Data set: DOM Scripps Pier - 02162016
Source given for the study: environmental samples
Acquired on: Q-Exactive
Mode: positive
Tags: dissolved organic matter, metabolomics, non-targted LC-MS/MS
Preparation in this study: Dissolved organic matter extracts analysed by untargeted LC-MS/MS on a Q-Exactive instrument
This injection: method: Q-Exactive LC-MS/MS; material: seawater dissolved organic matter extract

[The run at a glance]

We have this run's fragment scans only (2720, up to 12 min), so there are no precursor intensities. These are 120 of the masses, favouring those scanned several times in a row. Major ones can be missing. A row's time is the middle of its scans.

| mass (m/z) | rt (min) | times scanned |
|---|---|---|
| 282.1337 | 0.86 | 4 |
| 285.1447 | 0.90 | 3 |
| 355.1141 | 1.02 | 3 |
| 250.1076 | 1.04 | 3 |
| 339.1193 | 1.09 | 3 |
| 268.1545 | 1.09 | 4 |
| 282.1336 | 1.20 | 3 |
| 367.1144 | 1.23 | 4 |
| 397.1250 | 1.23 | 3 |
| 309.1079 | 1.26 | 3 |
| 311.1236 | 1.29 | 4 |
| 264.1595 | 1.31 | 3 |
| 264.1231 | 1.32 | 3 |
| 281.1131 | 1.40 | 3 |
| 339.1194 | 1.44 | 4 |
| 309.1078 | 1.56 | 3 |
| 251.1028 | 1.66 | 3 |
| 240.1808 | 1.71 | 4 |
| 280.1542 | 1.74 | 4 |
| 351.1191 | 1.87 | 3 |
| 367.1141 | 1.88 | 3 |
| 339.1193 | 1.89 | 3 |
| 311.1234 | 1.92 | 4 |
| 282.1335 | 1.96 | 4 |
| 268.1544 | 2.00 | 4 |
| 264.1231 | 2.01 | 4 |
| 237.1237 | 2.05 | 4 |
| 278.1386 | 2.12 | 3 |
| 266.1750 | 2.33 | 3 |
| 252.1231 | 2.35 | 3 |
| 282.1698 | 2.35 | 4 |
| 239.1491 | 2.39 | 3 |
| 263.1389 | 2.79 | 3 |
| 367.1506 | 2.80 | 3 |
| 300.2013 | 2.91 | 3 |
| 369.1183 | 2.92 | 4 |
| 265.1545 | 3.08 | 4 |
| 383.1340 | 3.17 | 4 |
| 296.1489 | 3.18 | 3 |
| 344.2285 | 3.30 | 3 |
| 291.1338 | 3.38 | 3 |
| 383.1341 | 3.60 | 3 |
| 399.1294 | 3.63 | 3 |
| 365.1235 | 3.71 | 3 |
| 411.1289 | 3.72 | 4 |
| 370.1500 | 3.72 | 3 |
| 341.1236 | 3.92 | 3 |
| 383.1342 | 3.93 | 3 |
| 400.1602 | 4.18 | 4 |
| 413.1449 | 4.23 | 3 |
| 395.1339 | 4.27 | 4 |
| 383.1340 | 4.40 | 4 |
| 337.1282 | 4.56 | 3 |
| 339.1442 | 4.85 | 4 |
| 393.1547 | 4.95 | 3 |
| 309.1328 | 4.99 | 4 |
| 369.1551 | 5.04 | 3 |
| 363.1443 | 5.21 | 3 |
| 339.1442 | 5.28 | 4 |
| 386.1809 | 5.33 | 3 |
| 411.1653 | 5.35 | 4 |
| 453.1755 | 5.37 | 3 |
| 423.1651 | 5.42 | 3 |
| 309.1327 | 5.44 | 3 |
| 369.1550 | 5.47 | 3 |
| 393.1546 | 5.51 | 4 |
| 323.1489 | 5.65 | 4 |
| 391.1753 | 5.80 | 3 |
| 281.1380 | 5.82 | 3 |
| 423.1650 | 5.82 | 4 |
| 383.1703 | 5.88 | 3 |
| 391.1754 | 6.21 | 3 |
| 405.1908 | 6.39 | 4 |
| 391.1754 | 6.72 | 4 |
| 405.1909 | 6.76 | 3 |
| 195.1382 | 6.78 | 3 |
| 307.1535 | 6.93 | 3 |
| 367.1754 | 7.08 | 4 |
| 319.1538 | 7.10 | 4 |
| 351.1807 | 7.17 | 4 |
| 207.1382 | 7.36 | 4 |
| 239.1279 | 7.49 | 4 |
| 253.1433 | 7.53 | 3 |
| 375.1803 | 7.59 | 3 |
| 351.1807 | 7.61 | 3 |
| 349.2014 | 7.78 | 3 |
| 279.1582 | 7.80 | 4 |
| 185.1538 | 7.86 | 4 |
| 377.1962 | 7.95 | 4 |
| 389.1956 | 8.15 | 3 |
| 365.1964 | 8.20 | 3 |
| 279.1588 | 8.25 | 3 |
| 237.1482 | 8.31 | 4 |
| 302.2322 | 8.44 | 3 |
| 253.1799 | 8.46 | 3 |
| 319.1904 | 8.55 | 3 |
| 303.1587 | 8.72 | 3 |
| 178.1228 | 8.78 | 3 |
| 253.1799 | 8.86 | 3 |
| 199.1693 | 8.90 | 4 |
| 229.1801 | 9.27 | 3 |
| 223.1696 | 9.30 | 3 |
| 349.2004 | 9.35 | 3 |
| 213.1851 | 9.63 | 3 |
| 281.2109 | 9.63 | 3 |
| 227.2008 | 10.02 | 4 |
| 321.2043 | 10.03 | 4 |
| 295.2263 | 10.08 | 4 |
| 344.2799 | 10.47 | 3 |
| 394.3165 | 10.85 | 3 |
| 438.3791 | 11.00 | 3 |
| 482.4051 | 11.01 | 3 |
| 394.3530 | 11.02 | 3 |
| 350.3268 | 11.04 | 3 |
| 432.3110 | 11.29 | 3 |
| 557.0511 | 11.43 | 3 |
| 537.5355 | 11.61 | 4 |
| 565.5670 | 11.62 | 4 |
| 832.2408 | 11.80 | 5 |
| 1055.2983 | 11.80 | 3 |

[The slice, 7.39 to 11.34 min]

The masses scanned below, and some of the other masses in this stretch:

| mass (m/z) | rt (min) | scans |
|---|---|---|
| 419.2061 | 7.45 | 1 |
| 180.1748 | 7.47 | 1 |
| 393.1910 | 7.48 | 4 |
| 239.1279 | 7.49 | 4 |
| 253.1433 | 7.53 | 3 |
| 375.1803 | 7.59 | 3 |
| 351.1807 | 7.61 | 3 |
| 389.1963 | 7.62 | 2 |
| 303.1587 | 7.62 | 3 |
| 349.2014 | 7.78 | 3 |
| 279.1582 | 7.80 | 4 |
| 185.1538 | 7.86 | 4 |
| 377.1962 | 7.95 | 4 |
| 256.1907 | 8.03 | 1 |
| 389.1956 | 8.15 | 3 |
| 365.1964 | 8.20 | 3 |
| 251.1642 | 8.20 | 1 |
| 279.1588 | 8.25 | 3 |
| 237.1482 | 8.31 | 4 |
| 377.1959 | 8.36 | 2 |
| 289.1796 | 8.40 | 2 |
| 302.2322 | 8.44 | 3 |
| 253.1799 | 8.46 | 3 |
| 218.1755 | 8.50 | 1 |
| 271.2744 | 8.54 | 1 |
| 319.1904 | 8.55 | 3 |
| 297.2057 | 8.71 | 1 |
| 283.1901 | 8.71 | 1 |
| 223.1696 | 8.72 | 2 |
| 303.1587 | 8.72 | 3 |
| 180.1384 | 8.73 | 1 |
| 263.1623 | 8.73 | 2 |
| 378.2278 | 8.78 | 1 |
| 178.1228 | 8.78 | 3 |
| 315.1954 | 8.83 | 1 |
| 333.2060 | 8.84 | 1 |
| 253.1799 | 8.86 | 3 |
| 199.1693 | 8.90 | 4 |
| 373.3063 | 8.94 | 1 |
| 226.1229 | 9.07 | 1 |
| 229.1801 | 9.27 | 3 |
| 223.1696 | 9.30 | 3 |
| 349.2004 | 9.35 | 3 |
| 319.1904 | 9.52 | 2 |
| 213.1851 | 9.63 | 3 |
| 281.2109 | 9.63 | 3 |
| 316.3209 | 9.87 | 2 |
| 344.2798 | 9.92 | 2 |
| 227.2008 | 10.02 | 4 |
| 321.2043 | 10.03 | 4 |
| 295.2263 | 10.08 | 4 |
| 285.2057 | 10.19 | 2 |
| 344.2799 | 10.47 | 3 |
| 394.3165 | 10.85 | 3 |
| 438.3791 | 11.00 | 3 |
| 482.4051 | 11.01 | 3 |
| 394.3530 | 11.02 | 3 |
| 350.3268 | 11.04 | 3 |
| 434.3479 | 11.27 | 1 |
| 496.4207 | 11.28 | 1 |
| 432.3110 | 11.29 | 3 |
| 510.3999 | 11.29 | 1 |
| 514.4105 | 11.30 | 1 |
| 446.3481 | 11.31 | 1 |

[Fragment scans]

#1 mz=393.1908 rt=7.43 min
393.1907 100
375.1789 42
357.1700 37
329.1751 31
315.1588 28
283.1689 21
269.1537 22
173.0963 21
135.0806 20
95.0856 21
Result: C21H29O7+; most likely C21H28O7 as [M+H]+. No structure assigned. (p = 0.86). Class: Prenol lipids.
Assigned peaks: 393.1907 = C21H29O7+ (precursor) | 357.1700 = C21H25O5+ | 329.1751 = C20H25O4+ | 315.1588 = C19H23O4+ | 283.1689 = C19H23O2+ | 269.1537 = C18H21O2+ | 173.0963 = C12H13O+ | 135.0806 = C9H11O+ | 95.0856 = C7H11+

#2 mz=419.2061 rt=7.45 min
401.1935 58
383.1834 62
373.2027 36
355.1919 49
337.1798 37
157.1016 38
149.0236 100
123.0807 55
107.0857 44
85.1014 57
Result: By mass alone: 157.1016 C12H13+, 123.0807 C8H11O+, 107.0857 C8H11+, 85.1014 C6H13+. No formula scored well. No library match.

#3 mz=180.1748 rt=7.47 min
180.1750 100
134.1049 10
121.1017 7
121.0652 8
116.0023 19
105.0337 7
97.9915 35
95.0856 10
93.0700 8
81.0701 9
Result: Ion formula C12H22N+; adduct and structure open. Possibly formed in the source.

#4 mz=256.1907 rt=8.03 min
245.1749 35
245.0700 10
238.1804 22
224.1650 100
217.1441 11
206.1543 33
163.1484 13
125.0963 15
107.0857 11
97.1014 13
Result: Ion formula C14H26NO3+; adduct and structure open. (p = 0.99).
Assigned peaks: 238.1804 = C14H24NO2+ | 224.1650 = C13H22NO2+ | 206.1543 = C13H20NO+ | 163.1484 = C12H19+ | 125.0963 = C8H13O+ | 107.0857 = C8H11+ | 97.1014 = C7H13+

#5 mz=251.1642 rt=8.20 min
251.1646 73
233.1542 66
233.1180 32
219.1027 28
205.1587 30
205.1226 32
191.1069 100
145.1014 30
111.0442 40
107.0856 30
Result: C15H23O3+; most likely C15H22O3 as [M+H]+. No structure assigned. (p = 0.83).
Assigned peaks: 251.1646 = C15H23O3+ (precursor) | 233.1542 = C15H21O2+ | 205.1587 = C14H21O+ | 205.1226 = C13H17O2+ | 191.1069 = C12H15O2+ | 145.1014 = C11H13+ | 111.0442 = C6H7O2+ | 107.0856 = C8H11+

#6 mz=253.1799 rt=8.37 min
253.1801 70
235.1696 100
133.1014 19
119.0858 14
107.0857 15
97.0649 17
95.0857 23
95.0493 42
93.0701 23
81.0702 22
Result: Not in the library, but it fragments like 6-Oxocativic acid (CC1=CC(=O)C2C(C)(C)CCCC2(C)C1CCC(C)CC(=O)O) offset by -68.0626 = -C5H8. (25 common, 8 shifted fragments) That gives C15H24O3 ([M+H]+). The formula is firmer than the structure.
Assigned peaks: 253.1801 = C15H25O3+ (precursor) | 235.1696 = C15H23O2+ | 133.1014 = C10H13+ | 119.0858 = C9H11+ | 107.0857 = C8H11+ | 97.0649 = C6H9O+ | 95.0857 = C7H11+ | 95.0493 = C6H7O+ | 93.0701 = C7H9+ | 81.0702 = C6H9+

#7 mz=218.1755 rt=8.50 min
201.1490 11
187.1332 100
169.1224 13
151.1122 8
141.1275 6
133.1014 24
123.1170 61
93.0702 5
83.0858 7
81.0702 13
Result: Ion formula C11H24NO3+; adduct and structure open. (p = 1.00).
Assigned peaks: 201.1490 = C11H21O3+ | 187.1332 = C10H19O3+ | 169.1224 = C10H17O2+ | 151.1122 = C10H15O+ | 141.1275 = C9H17O+ | 133.1014 = C10H13+ | 123.1170 = C9H15+ | 93.0702 = C7H9+ | 83.0858 = C6H11+ | 81.0702 = C6H9+

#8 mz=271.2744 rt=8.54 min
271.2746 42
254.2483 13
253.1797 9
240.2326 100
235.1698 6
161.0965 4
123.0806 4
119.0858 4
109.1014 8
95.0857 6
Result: C16H35N2O+; most likely C16H34N2O as [M+H]+. No structure assigned. (p = 0.97).
Assigned peaks: 271.2746 = C16H35N2O+ (precursor) | 254.2483 = C16H32NO+ | 240.2326 = C15H30NO+ | 109.1014 = C8H13+ | 95.0857 = C7H11+

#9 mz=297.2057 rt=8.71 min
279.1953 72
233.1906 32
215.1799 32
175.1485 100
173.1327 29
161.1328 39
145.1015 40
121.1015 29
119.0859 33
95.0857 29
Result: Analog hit: Dihydroartemisinin | CC1CCC2C(C)C(O)OC3OC4(C)CCC1C32OO4 | [M+H-H2O]+ | delta +30.0470 | +C2H6. 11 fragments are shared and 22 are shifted. Ion formula C17H29O4+. The link is tentative.
Assigned peaks: 279.1953 = C17H27O3+ | 233.1906 = C16H25O+ | 215.1799 = C16H23+ | 175.1485 = C13H19+ | 161.1328 = C12H17+ | 145.1015 = C11H13+ | 121.1015 = C9H13+ | 119.0859 = C9H11+ | 95.0857 = C7H11+

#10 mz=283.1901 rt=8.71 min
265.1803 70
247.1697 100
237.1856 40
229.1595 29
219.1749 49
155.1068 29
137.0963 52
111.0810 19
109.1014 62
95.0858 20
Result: Ion formula C16H27O4+; adduct and structure open. (p = 1.00).
Assigned peaks: 265.1803 = C16H25O3+ | 247.1697 = C16H23O2+ | 237.1856 = C15H25O2+ | 229.1595 = C16H21O+ | 219.1749 = C15H23O+ | 155.1068 = C9H15O2+ | 137.0963 = C9H13O+ | 111.0810 = C7H11O+ | 109.1014 = C8H13+ | 95.0858 = C7H11+

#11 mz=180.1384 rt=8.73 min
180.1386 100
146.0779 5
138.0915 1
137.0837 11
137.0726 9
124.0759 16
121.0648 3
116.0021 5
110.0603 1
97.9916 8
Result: Ion formula C11H18NO+; adduct and structure open. (p = 1.00).
Assigned peaks: 180.1386 = C11H18NO+ (precursor) | 138.0915 = C8H12NO+ | 137.0837 = C8H11NO+• | 124.0759 = C7H10NO+ | 121.0648 = C8H9O+ | 110.0603 = C6H8NO+

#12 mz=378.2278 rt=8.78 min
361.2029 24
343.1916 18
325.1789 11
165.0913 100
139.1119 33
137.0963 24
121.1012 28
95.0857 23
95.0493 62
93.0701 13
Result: Ion formula C21H32NO5+; adduct and structure open. (p = 1.00).
Assigned peaks: 361.2029 = C21H29O5+ | 343.1916 = C21H27O4+ | 165.0913 = C10H13O2+ | 139.1119 = C9H15O+ | 137.0963 = C9H13O+ | 121.1012 = C9H13+ | 95.0857 = C7H11+ | 95.0493 = C6H7O+ | 93.0701 = C7H9+

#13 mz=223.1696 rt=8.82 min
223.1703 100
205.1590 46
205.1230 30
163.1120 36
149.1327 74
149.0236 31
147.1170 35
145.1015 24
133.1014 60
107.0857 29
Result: Ion formula C14H23O2+; adduct and structure open. (p = 1.00).
Assigned peaks: 223.1703 = C14H23O2+ (precursor) | 205.1590 = C14H21O+ | 163.1120 = C11H15O+ | 149.1327 = C11H17+ | 147.1170 = C11H15+ | 145.1015 = C11H13+ | 133.1014 = C10H13+ | 107.0857 = C8H11+

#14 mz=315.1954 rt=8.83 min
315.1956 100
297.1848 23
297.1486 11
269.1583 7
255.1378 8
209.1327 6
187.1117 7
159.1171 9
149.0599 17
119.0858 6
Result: Ion formula C20H27O3+; adduct and structure open. (p = 0.99).
Assigned peaks: 315.1956 = C20H27O3+ (precursor) | 297.1848 = C20H25O2+ | 255.1378 = C17H19O2+ | 209.1327 = C16H17+ | 187.1117 = C13H15O+ | 159.1171 = C12H15+ | 149.0599 = C9H9O2+ | 119.0858 = C9H11+

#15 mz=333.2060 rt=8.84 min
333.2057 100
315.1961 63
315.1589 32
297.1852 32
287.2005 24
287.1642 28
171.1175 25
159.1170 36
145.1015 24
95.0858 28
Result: Ion formula C20H29O4+; adduct and structure open. (p = 0.99).
Assigned peaks: 333.2057 = C20H29O4+ (precursor) | 315.1961 = C20H27O3+ | 297.1852 = C20H25O2+ | 287.2005 = C19H27O2+ | 287.1642 = C18H23O3+ | 171.1175 = C13H15+ | 159.1170 = C12H15+ | 145.1015 = C11H13+ | 95.0858 = C7H11+

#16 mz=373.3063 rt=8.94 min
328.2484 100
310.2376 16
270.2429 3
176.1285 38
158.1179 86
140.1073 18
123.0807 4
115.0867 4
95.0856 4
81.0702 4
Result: Tentative composition C20H41N2O4+. (p = 0.71).
Assigned peaks: 328.2484 = C18H34NO4+ | 310.2376 = C18H32NO3+ | 176.1285 = C8H18NO3+ | 158.1179 = C8H16NO2+ | 140.1073 = C8H14NO+ | 115.0867 = C5H11N2O+

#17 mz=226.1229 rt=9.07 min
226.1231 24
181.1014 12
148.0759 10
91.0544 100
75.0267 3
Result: C15H16NO+; most likely C15H15NO as [M+H]+. No structure assigned. (p = 0.99).
Assigned peaks: 226.1231 = C15H16NO+ (precursor) | 181.1014 = C14H13+ | 148.0759 = C9H10NO+ | 91.0544 = C7H7+
Candidates for C15H15NO [M+H]+, with the chance of each: N,N-dibenzylformamide, O=CN(Cc1ccccc1)Cc1ccccc1 (0.35) | N-Benzyl-2-phenylacetamide, O=C(Cc1ccccc1)NCc1ccccc1 (0.12) | none of these (0.53)

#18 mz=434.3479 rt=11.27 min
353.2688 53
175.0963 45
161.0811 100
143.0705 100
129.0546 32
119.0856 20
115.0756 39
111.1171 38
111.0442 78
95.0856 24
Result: C23H48NO6+; most likely C23H44O6 as [M+NH4]+. No structure assigned. (p = 0.96).
Assigned peaks: 353.2688 = C21H37O4+ | 175.0963 = C8H15O4+ | 161.0811 = C7H13O4+ | 143.0705 = C7H11O3+ | 129.0546 = C6H9O3+ | 119.0856 = C9H11+ | 115.0756 = C6H11O2+ | 111.1171 = C8H15+ | 111.0442 = C6H7O2+ | 95.0856 = C7H11+

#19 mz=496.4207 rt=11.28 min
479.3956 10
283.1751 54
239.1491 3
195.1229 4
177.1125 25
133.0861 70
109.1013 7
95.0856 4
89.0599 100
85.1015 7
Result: C26H58NO7+; most likely C26H54O7 as [M+NH4]+. No structure assigned. (p = 0.90).
Assigned peaks: 479.3956 = C26H55O7+ | 283.1751 = C12H27O7+ | 109.1013 = C8H13+ | 85.1015 = C6H13+

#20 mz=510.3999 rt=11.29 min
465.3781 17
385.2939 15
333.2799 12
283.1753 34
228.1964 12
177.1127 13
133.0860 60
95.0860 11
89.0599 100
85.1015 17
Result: C26H56NO8+; most likely C26H52O8 as [M+NH4]+. No structure assigned. (p = 0.95).
Assigned peaks: 465.3781 = C25H53O7+ | 283.1753 = C12H27O7+ | 228.1964 = C13H26NO2+ | 177.1127 = C8H17O4+ | 133.0860 = C6H13O3+ | 95.0860 = C7H11+ | 89.0599 = C4H9O2+ | 85.1015 = C6H13+
Candidates for C26H52O8 [M+NH4]+, with the chance of each: CCCCCCCCCCCCCC(=O)OCCOCCOCCOCCOCCOCCO (0.11) | none of these (0.89)

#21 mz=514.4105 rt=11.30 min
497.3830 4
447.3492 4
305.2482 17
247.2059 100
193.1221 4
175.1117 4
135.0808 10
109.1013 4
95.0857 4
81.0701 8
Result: C29H56NO6+; most likely C29H52O6 as [M+NH4]+. No structure assigned. (p = 0.85).
Assigned peaks: 497.3830 = C29H53O6+ | 247.2059 = C17H27O+ | 175.1117 = C12H15O+ | 135.0808 = C9H11O+ | 81.0701 = C6H9+

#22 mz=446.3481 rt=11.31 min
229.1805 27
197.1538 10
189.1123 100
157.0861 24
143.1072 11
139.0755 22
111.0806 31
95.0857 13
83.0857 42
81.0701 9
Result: C24H48NO6+; most likely C24H44O6 as [M+NH4]+. No structure assigned. (p = 0.96).
Assigned peaks: 229.1805 = C13H25O3+ | 197.1538 = C12H21O2+ | 189.1123 = C9H17O4+ | 157.0861 = C8H13O3+ | 143.1072 = C8H15O2+ | 139.0755 = C8H11O2+ | 111.0806 = C7H11O+ | 95.0857 = C7H11+ | 83.0857 = C6H11+ | 81.0701 = C6H9+

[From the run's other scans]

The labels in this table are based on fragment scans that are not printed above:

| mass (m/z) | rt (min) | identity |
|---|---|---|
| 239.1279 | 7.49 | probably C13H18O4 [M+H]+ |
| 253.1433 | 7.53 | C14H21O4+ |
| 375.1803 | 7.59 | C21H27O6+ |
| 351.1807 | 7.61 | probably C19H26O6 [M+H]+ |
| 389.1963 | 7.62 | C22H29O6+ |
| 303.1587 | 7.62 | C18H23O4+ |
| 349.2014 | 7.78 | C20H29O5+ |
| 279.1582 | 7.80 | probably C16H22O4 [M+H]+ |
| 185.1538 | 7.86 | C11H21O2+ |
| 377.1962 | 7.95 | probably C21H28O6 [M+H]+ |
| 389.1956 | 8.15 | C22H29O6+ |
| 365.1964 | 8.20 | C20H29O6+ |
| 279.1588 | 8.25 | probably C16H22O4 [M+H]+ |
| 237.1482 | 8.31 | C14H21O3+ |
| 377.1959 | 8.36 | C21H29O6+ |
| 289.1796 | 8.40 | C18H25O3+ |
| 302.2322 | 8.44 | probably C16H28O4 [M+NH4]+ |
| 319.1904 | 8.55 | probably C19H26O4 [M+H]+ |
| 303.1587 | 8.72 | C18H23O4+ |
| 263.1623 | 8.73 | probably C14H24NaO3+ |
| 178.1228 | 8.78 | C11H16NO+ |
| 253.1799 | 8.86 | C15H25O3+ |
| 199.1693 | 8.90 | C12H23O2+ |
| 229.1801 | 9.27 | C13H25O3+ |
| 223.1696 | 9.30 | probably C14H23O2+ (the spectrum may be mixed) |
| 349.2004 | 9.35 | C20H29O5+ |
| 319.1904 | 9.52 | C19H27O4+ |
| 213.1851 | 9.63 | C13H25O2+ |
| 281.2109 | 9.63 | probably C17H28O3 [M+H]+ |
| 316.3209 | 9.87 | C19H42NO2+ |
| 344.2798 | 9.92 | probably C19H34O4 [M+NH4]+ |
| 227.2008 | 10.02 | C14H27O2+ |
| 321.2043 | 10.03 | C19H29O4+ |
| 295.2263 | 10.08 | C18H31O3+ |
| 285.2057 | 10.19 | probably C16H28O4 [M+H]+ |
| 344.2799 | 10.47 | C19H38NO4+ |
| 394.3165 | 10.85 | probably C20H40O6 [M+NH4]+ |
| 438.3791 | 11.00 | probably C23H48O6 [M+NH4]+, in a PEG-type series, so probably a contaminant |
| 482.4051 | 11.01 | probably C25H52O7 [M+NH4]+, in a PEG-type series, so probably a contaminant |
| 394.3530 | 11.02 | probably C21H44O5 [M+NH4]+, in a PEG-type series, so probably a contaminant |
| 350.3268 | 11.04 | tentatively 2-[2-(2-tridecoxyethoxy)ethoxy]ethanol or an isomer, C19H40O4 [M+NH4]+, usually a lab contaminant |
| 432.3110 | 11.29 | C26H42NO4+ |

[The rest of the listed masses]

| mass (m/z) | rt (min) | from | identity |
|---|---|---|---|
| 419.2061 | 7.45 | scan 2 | unknown |
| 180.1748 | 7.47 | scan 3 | probably C12H22N+ |
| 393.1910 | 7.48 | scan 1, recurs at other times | probably C21H28O7 [M+H]+ (perhaps background, or a peak's tail) |
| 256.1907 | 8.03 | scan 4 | C14H26NO3+ |
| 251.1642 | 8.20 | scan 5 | probably C15H22O3 [M+H]+ |
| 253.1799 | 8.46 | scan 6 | probably C15H24O3 [M+H]+ |
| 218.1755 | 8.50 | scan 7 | C11H24NO3+ |
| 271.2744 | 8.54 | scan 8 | probably C16H34N2O [M+H]+ |
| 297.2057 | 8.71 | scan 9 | C17H29O4+ |
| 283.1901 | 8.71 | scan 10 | C16H27O4+ |
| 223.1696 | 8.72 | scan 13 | C14H23O2+ |
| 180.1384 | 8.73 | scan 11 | C11H18NO+ |
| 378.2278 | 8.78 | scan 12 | C21H32NO5+ |
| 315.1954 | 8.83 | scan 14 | C20H27O3+ |
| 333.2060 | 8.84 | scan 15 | C20H29O4+ |
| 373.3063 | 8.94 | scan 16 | tentatively C20H41N2O4+ |
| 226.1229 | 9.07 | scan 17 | probably C15H15NO [M+H]+ |
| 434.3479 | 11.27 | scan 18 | probably C23H44O6 [M+NH4]+ |
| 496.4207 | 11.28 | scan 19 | probably C26H54O7 [M+NH4]+, in a PEG-type series, so probably a contaminant |
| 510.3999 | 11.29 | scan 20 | probably C26H52O8 [M+NH4]+, in a PEG-type series, so probably a contaminant |
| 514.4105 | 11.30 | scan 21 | probably C29H52O6 [M+NH4]+ |
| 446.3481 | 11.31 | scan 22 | probably C24H44O6 [M+NH4]+ |